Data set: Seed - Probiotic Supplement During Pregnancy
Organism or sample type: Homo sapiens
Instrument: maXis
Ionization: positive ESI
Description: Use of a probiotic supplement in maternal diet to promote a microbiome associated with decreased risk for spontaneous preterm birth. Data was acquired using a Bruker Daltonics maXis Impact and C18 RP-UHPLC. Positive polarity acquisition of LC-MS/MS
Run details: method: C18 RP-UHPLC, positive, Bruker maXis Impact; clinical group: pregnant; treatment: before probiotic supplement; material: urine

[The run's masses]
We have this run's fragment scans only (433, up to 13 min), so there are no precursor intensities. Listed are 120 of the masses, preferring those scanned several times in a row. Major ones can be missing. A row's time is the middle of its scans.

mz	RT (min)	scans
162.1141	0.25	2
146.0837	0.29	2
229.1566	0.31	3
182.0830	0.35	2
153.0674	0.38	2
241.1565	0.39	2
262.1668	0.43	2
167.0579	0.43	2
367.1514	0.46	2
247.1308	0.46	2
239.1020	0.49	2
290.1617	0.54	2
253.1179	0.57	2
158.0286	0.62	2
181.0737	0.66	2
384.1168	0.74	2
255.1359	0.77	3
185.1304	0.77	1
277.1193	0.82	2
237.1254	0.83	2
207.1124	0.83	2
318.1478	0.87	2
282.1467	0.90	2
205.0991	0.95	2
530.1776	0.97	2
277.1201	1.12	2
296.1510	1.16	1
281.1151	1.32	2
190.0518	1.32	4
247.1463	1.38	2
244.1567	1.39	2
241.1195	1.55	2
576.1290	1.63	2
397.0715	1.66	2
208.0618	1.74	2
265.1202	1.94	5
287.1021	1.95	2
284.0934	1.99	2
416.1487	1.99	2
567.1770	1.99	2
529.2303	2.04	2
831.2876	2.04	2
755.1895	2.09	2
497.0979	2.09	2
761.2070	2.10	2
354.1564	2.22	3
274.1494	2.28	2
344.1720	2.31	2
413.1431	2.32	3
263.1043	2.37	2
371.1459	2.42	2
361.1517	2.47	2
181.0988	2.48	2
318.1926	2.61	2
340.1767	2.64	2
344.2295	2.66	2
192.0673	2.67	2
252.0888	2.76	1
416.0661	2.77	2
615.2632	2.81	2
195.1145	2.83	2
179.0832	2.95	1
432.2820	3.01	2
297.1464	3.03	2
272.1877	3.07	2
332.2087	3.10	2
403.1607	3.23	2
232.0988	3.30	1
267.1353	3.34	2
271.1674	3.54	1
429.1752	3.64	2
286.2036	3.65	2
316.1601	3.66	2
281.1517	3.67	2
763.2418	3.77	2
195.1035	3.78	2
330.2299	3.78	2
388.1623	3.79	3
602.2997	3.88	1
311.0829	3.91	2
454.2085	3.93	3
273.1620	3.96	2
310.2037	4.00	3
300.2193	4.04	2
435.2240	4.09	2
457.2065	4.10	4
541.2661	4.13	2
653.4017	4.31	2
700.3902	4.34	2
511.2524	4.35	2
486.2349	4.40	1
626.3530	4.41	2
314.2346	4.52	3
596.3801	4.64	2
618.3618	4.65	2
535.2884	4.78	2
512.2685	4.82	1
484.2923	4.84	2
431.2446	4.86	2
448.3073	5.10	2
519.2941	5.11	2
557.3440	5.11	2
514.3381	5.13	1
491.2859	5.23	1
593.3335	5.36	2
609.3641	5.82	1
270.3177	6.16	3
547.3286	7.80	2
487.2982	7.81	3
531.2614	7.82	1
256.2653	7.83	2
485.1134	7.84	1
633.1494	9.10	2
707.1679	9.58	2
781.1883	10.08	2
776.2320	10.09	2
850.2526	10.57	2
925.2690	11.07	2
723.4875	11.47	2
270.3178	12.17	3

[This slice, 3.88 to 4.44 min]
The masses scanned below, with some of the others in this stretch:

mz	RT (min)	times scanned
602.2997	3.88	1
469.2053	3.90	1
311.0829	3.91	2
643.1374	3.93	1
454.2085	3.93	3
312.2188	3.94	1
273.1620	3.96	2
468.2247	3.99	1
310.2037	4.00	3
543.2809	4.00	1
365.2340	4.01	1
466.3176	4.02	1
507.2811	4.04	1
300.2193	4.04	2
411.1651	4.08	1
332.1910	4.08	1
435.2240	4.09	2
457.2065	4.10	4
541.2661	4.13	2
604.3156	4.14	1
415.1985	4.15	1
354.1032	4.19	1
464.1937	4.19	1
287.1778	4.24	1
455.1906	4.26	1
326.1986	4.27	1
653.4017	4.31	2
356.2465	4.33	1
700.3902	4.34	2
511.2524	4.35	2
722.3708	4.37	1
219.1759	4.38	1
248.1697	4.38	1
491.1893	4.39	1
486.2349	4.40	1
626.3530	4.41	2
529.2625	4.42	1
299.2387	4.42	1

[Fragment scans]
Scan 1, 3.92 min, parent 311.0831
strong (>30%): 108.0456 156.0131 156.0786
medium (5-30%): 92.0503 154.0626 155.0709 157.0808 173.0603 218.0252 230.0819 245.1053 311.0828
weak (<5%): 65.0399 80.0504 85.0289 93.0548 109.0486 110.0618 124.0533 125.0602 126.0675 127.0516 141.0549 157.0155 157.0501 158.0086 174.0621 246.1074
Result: [M+H]+ of C12H14N4O4S, probably Sulfadimethoxine, COc1cc(NS(=O)(=O)c2ccc(N)cc2)nc(OC)n1. Likely class: Benzene and substituted derivatives.
Annotated peaks: 311.0828 C12H15N4O4S+ precursor | 245.1053 C12H13N4O2+ (H2O2S lost) | 218.0252 C6H8N3O4S+ (C6H7N lost) | 156.0786 C6H10N3O2+ | 156.0131 C6H6NO2S+ | 155.0709 C8H11O3+ | 154.0626 C6H8N3O2+ | 108.0456 C6H6NO+ | 92.0503 C6H6N+
Structure candidates for C12H14N4O4S [M+H]+, most likely first: 79% Sulfadimethoxine, COc1cc(NS(=O)(=O)c2ccc(N)cc2)nc(OC)n1 | 9% sulphamoprine, COc1cc(OC)nc(NS(=O)(=O)c2ccc(N)cc2)n1 | 5% Sulfadoxine, COc1ncnc(NS(=O)(=O)c2ccc(N)cc2)c1OC | 7% none of these

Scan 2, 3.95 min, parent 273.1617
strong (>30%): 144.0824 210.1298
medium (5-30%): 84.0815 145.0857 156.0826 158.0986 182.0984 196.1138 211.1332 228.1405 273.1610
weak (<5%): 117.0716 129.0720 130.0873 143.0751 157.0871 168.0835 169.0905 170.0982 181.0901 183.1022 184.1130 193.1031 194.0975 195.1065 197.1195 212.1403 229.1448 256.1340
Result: Formula C16H20N2O2 ([M+H]+), rings plus double bonds: 8. No structure assigned.
Annotated peaks: 273.1610 C16H21N2O2+ precursor | 228.1405 C15H18NO+ (CH3NO lost) | 210.1298 C15H16N+ (CH5NO2 lost) | 196.1138 C14H14N+ (C2H7NO2 lost) | 182.0984 C13H12N+ (C3H9NO2 lost) | 158.0986 C11H12N+ | 156.0826 C11H10N+ | 144.0824 C10H10N+ | 84.0815 C5H10N+

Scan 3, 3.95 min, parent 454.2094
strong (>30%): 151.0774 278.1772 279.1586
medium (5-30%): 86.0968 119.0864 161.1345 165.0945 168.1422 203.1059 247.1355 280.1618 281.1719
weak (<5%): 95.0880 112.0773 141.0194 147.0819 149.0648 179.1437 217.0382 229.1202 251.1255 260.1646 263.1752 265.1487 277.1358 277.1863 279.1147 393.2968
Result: Likely formula C22H31NO9 ([M+H]+, ion C22H32NO9+). A better scan would help confirm this.
Annotated peaks: 278.1772 C16H24NO3+ | 247.1355 C15H19O3+ | 161.1345 C12H17+ | 151.0774 C9H11O2+ | 141.0194 C6H5O4+ | 119.0864 C9H11+ | 86.0968 C5H12N+
Structure candidates for C22H31NO9 [M+H]+, most likely first: 7% O=C(O)C1OC(Oc2cc(CCCCC(=O)N3CCCCC3)ccc2O)C(O)C(O)C1O (in silico) | 6% O=C(O)C1OC(Oc2ccc(CCCCC(=O)N3CCCCC3)cc2O)C(O)C(O)C1O (in silico) | 87% none of these

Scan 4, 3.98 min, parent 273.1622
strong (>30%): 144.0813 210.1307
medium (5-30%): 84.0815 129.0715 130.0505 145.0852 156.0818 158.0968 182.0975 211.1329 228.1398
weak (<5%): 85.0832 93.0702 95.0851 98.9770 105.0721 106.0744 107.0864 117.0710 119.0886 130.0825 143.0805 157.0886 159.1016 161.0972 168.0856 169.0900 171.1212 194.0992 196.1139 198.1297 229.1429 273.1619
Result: Best ion formula, uncertain: C16H21N2O2+. The call may need more than this one scan.
Annotated peaks: 273.1619 C16H21N2O2+ precursor | 228.1398 C15H18NO+ (CH3NO lost) | 210.1307 C15H16N+ (CH5NO2 lost) | 182.0975 C13H12N+ (C3H9NO2 lost) | 161.0972 C11H13O+ | 158.0968 C11H12N+ | 156.0818 C11H10N+ | 144.0813 C10H10N+ | 129.0715 C10H9+ | 117.0710 C9H9+ | 84.0815 C5H10N+
Structure candidates for C16H20N2O2 [M+H]+, most likely first: 16% CC(C)CC1NC(C(=O)O)Cc2c1[nH]c1ccccc21 | 4% CCCCC1NC(C(=O)O)Cc2c1[nH]c1ccccc21 | 80% none of these

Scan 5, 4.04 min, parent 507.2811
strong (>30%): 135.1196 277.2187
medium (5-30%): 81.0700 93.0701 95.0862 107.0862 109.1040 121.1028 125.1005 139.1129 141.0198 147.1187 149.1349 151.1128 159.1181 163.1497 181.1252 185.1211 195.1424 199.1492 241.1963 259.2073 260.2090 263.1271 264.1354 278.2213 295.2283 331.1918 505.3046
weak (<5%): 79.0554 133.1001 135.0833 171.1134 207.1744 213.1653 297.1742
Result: Likely formula C24H42O11 ([M+H]+, ion C24H43O11+).
Annotated peaks: 297.1742 C16H25O5+ | 295.2283 C18H31O3+ | 277.2187 C18H29O2+ | 259.2073 C18H27O+ | 241.1963 C18H25+ | 213.1653 C16H21+ | 199.1492 C15H19+ | 181.1252 C11H17O2+ | 163.1497 C12H19+ | 159.1181 C12H15+ | 151.1128 C10H15O+ | 149.1349 C11H17+ | 147.1187 C11H15+ | 141.0198 C6H5O4+ | 139.1129 C9H15O+ | 121.1028 C9H13+ | 107.0862 C8H11+ | 95.0862 C7H11+ | 93.0701 C7H9+ | 81.0700 C6H9+ | 79.0554 C6H7+

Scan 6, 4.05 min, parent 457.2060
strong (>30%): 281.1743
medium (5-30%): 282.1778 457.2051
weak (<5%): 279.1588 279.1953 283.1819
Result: Likely formula C20H34O10 ([M+Na]+, ion C20H34NaO10+). Another ion of the same compound would help confirm this.
Annotated peaks: 457.2051 C20H34NaO10+ precursor | 281.1743 C14H26NaO4+ | 279.1588 C14H24NaO4+

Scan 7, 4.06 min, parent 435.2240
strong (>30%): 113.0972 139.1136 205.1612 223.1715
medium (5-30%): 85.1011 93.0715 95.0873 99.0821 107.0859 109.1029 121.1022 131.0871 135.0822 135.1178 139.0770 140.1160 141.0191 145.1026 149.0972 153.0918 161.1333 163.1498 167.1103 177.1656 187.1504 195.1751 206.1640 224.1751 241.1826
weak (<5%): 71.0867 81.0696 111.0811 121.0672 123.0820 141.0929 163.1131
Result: Comes out with scan 6, and the two masses fit one molecule, C20H34O10, as [M+Na]+ there and [M+H]+ here. That would make the ion C20H35O10+.
Annotated peaks: 241.1826 C14H25O3+ | 223.1715 C14H23O2+ | 205.1612 C14H21O+ | 195.1751 C13H23O+ | 187.1504 C14H19+ | 177.1656 C13H21+ | 163.1498 C12H19+ | 163.1131 C11H15O+ | 161.1333 C12H17+ | 153.0918 C9H13O2+ | 149.0972 C10H13O+ | 145.1026 C11H13+ | 141.0929 C8H13O2+ | 141.0191 C6H5O4+ | 139.1136 C9H15O+ | 139.0770 C8H11O2+ | 135.1178 C10H15+ | 135.0822 C9H11O+ | 131.0871 C10H11+ | 123.0820 C8H11O+ | 121.1022 C9H13+ | 121.0672 C8H9O+ | 113.0972 C7H13O+ | 111.0811 C7H11O+ | 109.1029 C8H13+ | 107.0859 C8H11+ | 99.0821 C6H11O+ | 95.0873 C7H11+ | 93.0715 C7H9+ | 85.1011 C6H13+ | 81.0696 C6H9+ | 71.0867 C5H11+

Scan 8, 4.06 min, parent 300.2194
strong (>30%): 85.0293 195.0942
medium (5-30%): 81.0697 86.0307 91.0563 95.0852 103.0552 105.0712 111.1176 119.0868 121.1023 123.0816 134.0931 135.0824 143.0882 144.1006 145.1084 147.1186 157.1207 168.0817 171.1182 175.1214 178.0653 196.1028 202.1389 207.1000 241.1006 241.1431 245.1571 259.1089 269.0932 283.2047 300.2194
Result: Ion formula C16H30NO4+; adduct and structure open.

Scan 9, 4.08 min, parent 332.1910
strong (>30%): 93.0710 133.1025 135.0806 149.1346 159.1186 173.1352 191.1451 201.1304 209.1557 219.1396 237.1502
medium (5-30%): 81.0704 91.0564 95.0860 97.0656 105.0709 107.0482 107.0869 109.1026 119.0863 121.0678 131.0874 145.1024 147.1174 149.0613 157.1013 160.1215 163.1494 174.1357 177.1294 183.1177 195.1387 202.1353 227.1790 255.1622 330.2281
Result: Ion formula C16H30NO4S+; adduct and structure open.
Annotated peaks: 255.1622 C14H23O4+ (C2H7NS lost) | 237.1502 C14H21O3+ | 219.1396 C14H19O2+ | 209.1557 C13H21O2+ | 201.1304 C14H17O+ | 195.1387 C12H19O2+ | 191.1451 C13H19O+ | 183.1177 C14H15+ | 177.1294 C12H17O+ | 173.1352 C13H17+ | 163.1494 C12H19+ | 159.1186 C12H15+ | 149.1346 C11H17+ | 149.0613 C9H9O2+ | 147.1174 C11H15+ | 145.1024 C11H13+ | 135.0806 C9H11O+ | 133.1025 C10H13+ | 131.0874 C10H11+ | 119.0863 C9H11+ | 109.1026 C8H13+ | 107.0869 C8H11+ | 105.0709 C8H9+ | 97.0656 C6H9O+ | 95.0860 C7H11+ | 93.0710 C7H9+ | 81.0704 C6H9+

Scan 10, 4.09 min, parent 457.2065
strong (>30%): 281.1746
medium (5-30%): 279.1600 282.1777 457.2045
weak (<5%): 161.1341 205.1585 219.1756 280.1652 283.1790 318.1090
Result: Likely formula C20H34O10 ([M+Na]+, ion C20H34NaO10+). Another ion of the same compound would help confirm this.
Annotated peaks: 457.2045 C20H34NaO10+ precursor | 281.1746 C14H26NaO4+

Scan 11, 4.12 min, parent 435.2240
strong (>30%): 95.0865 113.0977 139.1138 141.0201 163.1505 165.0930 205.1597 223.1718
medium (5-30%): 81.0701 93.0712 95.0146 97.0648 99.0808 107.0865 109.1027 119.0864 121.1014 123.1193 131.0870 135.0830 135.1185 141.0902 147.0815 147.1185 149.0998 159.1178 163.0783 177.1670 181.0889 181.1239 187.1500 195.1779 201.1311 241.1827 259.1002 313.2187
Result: Appears at about the same time as scan 6, and the two masses fit one molecule, C20H34O10, as [M+Na]+ there and [M+H]+ here. So this ion is probably C20H35O10+.
Annotated peaks: 241.1827 C14H25O3+ | 223.1718 C14H23O2+ | 205.1597 C14H21O+ | 187.1500 C14H19+ | 181.1239 C11H17O2+ | 181.0889 C10H13O3+ | 165.0930 C10H13O2+ | 163.1505 C12H19+ | 159.1178 C12H15+ | 147.1185 C11H15+ | 147.0815 C10H11O+ | 141.0201 C6H5O4+ | 139.1138 C9H15O+ | 135.1185 C10H15+ | 131.0870 C10H11+ | 121.1014 C9H13+ | 119.0864 C9H11+ | 113.0977 C7H13O+ | 109.1027 C8H13+ | 107.0865 C8H11+ | 99.0808 C6H11O+ | 97.0648 C6H9O+ | 95.0865 C7H11+ | 95.0146 C5H3O2+ | 93.0712 C7H9+ | 81.0701 C6H9+

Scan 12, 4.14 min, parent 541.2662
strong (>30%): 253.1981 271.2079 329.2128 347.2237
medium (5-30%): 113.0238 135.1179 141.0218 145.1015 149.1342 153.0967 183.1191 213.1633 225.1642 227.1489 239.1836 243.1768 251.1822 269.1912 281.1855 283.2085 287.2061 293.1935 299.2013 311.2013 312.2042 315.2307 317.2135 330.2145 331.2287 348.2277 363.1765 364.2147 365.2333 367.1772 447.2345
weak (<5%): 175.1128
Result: Tentatively CC12CCC(OC3OC(C(=O)O)C(O)C(O)C3O)CC1CCC1C2C(=O)CC2(C)C1CCC2(O)C(=O)CO or a related isomer (C27H40O11, [M+H]+). Likely class: Steroids and steroid derivatives.
Annotated peaks: 367.1772 C19H27O7+ | 365.2333 C21H33O5+ | 347.2237 C21H31O4+ | 331.2287 C21H31O3+ | 329.2128 C21H29O3+ | 317.2135 C20H29O3+ | 311.2013 C21H27O2+ | 299.2013 C20H27O2+ | 293.1935 C21H25O+ | 283.2085 C20H27O+ | 271.2079 C19H27O+ | 269.1912 C19H25O+ | 253.1981 C19H25+ | 251.1822 C19H23+ | 243.1768 C17H23O+ | 183.1191 C14H15+ | 175.1128 C12H15O+ | 149.1342 C11H17+ | 145.1015 C11H13+ | 135.1179 C10H15+ | 113.0238 C5H5O3+
Structure candidates for C27H40O11 [M+H]+, most likely first: 33% CC12CCC(OC3OC(C(=O)O)C(O)C(O)C3O)CC1CCC1C2C(=O)CC2(C)C1CCC2(O)C(=O)CO | 23% CC12CCC(O)CC1CCC1C2C(=O)CC2(C)C1CCC2(O)C(=O)COC1OC(C(=O)O)C(O)C(O)C1O | 44% none of these

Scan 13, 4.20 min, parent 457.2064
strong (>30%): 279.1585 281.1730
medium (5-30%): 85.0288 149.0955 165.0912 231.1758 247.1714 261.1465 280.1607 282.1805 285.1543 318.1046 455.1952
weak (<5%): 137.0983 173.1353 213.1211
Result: Best ion formula, uncertain: C20H34NaO10+. Another ion of the same compound would help confirm this.
Annotated peaks: 281.1730 C14H26NaO4+ | 279.1585 C14H24NaO4+ | 247.1714 C16H23O2+ | 173.1353 C13H17+ | 165.0912 C8H14NaO2+ | 149.0955 C8H14NaO+ | 137.0983 C9H13O+ | 85.0288 C4H5O2+

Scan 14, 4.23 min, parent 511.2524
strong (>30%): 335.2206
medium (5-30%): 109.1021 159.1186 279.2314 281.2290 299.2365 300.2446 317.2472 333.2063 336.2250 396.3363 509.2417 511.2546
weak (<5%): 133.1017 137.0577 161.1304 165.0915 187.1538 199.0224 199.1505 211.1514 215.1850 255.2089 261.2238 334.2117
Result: Best ion formula, uncertain: C24H40NaO10+.
Annotated peaks: 511.2546 C24H40NaO10+ precursor | 335.2206 C18H32NaO4+ | 333.2063 C18H30NaO4+ | 317.2472 C19H34NaO2+ | 299.2365 C19H32NaO+ | 281.2290 C21H29+ | 279.2314 C16H32NaO2+ | 199.0224 C6H8NaO6+ | 159.1186 C12H15+ | 133.1017 C10H13+ | 109.1021 C8H13+

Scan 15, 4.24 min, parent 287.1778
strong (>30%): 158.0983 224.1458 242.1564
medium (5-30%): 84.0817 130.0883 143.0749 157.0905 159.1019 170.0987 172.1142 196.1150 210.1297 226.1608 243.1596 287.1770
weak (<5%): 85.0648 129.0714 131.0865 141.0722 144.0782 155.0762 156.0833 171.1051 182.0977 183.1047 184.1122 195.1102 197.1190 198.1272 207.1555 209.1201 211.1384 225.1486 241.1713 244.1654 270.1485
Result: Ion formula C17H23N2O2+; adduct and structure open. Likely class: Carboxylic acids and derivatives.
Annotated peaks: 287.1770 C17H23N2O2+ precursor | 242.1564 C16H20NO+ (CH3NO lost) | 226.1608 C16H20N+ (CH3NO2 lost) | 224.1458 C16H18N+ (CH5NO2 lost) | 210.1297 C15H16N+ (C2H7NO2 lost) | 196.1150 C14H14N+ (C3H9NO2 lost) | 172.1142 C12H14N+ | 170.0987 C12H12N+ | 158.0983 C11H12N+ | 157.0905 C11H11N+• | 156.0833 C11H10N+ | 143.0749 C10H9N+• | 130.0883 C6H12NO2+ | 84.0817 C5H10N+

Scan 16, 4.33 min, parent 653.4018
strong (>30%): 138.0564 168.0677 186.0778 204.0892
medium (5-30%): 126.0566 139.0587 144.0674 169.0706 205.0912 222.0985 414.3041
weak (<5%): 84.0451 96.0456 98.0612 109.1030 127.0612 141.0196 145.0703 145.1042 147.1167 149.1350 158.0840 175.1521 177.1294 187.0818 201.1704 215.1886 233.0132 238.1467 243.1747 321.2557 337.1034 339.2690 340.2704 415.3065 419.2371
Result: Tentatively CC(=O)NC1C(OC2CCC3(C)C(C2)CC(O)C2C3CCC3(C)C(C(C)CCC(=O)NCC(=O)O)CCC23)OC(CO)C(O)C1O or a related isomer (C34H56N2O10, [M+H]+). Likely class: Steroids and steroid derivatives.
Annotated peaks: 414.3041 C26H40NO3+ | 222.0985 C8H16NO6+ | 204.0892 C8H14NO5+ | 186.0778 C8H12NO4+ | 168.0677 C8H10NO3+ | 144.0674 C6H10NO3+ | 138.0564 C7H8NO2+ | 126.0566 C6H8NO2+

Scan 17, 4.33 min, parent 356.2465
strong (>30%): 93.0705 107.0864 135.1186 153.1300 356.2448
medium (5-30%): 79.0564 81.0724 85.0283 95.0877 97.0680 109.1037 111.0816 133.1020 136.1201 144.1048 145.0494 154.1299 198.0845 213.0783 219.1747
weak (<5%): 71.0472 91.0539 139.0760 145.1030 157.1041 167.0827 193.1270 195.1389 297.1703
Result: Ion formula C19H34NO5+; adduct and structure open.
Annotated peaks: 356.2448 C19H34NO5+ precursor | 297.1703 C16H25O5+ (C3H9N lost) | 213.0783 C10H13O5+ | 153.1300 C10H17O+ | 135.1186 C10H15+ | 133.1020 C10H13+ | 111.0816 C7H11O+ | 107.0864 C8H11+ | 93.0705 C7H9+ | 85.0283 C4H5O2+

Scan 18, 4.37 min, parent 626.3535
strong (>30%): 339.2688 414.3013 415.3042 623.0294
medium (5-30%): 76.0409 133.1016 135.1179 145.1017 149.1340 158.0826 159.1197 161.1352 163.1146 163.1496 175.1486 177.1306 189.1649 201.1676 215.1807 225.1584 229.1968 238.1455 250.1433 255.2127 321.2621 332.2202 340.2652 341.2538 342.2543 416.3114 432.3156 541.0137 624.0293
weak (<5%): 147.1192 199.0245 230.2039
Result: Likely formula C32H51NO11 ([M+H]+, ion C32H52NO11+). Likely class: Steroids and steroid derivatives.
Annotated peaks: 432.3156 C26H42NO4+ | 416.3114 C30H40O+• | 340.2652 C23H34NO+ | 321.2621 C24H33+ | 255.2127 C19H27+ | 238.1455 C13H20NO3+ | 229.1968 C17H25+ | 215.1807 C16H23+ | 199.0245 C8H7O6+ | 189.1649 C14H21+ | 175.1486 C13H19+ | 163.1496 C12H19+ | 161.1352 C12H17+ | 158.0826 C7H12NO3+ | 149.1340 C11H17+ | 147.1192 C11H15+ | 145.1017 C11H13+ | 135.1179 C10H15+ | 133.1016 C10H13+ | 76.0409 C2H6NO2+
Structure candidates for C32H51NO11 [M+H]+, most likely first: 47% Glycochenodeoxycholic acid 3-glucuronide, CC(CCC(=O)NCC(=O)O)C1CCC2C3C(O)CC4CC(OC5OC(C(=O)O)C(O)C(O)C5O)CCC4(C)C3CCC12C | 5% CC(CCC(=O)NCC(=O)O)C1CCC2C3CCC4CC(OC5OC(C(=O)O)C(O)C(O)C5O)CCC4(C)C3CC(O)C12C (in silico) | 48% none of these

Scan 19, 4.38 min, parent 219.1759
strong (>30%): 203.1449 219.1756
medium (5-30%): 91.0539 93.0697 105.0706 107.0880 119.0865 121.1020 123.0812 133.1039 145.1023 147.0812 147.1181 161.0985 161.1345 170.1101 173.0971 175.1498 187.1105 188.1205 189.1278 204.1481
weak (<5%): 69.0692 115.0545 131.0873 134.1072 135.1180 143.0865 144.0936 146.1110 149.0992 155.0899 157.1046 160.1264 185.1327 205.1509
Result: Ion formula C15H23O+; adduct and structure open.
Annotated peaks: 219.1756 C15H23O+ precursor | 203.1449 C14H19O+ (CH4 lost) | 189.1278 C13H17O+ (C2H6 lost) | 175.1498 C13H19+ (C2H4O lost) | 161.1345 C12H17+ (C3H6O lost) | 161.0985 C11H13O+ (C4H10 lost) | 147.1181 C11H15+ (C4H8O lost) | 147.0812 C10H11O+ (C5H12 lost) | 145.1023 C11H13+ (C4H10O lost) | 135.1180 C10H15+ (C5H8O lost) | 123.0812 C8H11O+ (C7H12 lost) | 121.1020 C9H13+ (C6H10O lost) | 119.0865 C9H11+ | 115.0545 C9H7+ | 105.0706 C8H9+ | 93.0697 C7H9+ | 91.0539 C7H7+

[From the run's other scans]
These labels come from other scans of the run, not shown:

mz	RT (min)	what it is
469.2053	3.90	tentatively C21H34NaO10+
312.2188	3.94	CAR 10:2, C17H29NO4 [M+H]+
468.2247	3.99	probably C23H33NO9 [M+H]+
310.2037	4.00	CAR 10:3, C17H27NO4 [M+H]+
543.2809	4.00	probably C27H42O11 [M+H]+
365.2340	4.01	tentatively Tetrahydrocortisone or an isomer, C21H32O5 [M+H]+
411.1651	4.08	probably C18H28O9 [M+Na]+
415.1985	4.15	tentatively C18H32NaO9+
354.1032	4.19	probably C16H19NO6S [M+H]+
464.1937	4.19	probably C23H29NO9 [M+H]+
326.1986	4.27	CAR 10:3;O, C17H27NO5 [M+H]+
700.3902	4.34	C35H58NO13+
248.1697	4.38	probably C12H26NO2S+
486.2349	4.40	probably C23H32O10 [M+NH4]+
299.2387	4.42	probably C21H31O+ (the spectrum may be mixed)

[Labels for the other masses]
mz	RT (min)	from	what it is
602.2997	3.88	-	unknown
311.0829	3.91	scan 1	likely Sulfadimethoxine, C12H14N4O4S [M+H]+, often an added standard
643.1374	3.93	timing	probably [2M+Na]+ of the molecule that gives 311.0829 (likely Sulfadimethoxine), often an added standard
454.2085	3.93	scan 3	probably C22H31NO9 [M+H]+
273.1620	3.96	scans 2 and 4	probably C16H20N2O2 [M+H]+
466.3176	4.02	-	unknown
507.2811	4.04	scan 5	probably C24H42O11 [M+H]+
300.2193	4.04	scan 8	probably C16H30NO4+
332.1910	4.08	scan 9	C16H30NO4S+
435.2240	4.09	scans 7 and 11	probably C20H34O10 [M+H]+
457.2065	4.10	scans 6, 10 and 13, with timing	probably [M+Na]+ of the molecule that gives 435.2240 (C20H34O10)
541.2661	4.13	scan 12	tentatively CC12CCC(OC3OC(C(=O)O)C(O)C(O)C3O)CC1CCC1C2C(=O)CC2(C)C1CCC2(O)C(=O)CO or an isomer, C27H40O11 [M+H]+
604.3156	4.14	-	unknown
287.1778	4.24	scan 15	C17H23N2O2+
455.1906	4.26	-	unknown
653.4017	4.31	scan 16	tentatively CC(=O)NC1C(OC2CCC3(C)C(C2)CC(O)C2C3CCC3(C)C(C(C)CCC(=O)NCC(=O)O)CCC23)OC(CO)C(O)C1O or an isomer, C34H56N2O10 [M+H]+
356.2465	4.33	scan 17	C19H34NO5+
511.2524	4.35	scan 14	tentatively C24H40NaO10+
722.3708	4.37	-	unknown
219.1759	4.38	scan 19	C15H23O+
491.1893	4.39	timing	probably [M+Na]+ of the molecule that gives 486.2349 (C23H32O10)
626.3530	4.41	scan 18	probably C32H51NO11 [M+H]+
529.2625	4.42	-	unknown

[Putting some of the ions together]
- At 3.91 min, 2 masses probably come from one molecule, likely Sulfadimethoxine (C12H14N4O4S), often an added standard: 311.0829 [M+H]+ and 643.1374 [2M+Na]+.
- At 4.09 min, 2 masses probably come from one molecule, C20H34O10: 435.2240 [M+H]+ and 457.2065 [M+Na]+.
- At 4.40 min, 2 masses probably come from one molecule, C23H32O10: 486.2349 [M+NH4]+ and 491.1893 [M+Na]+.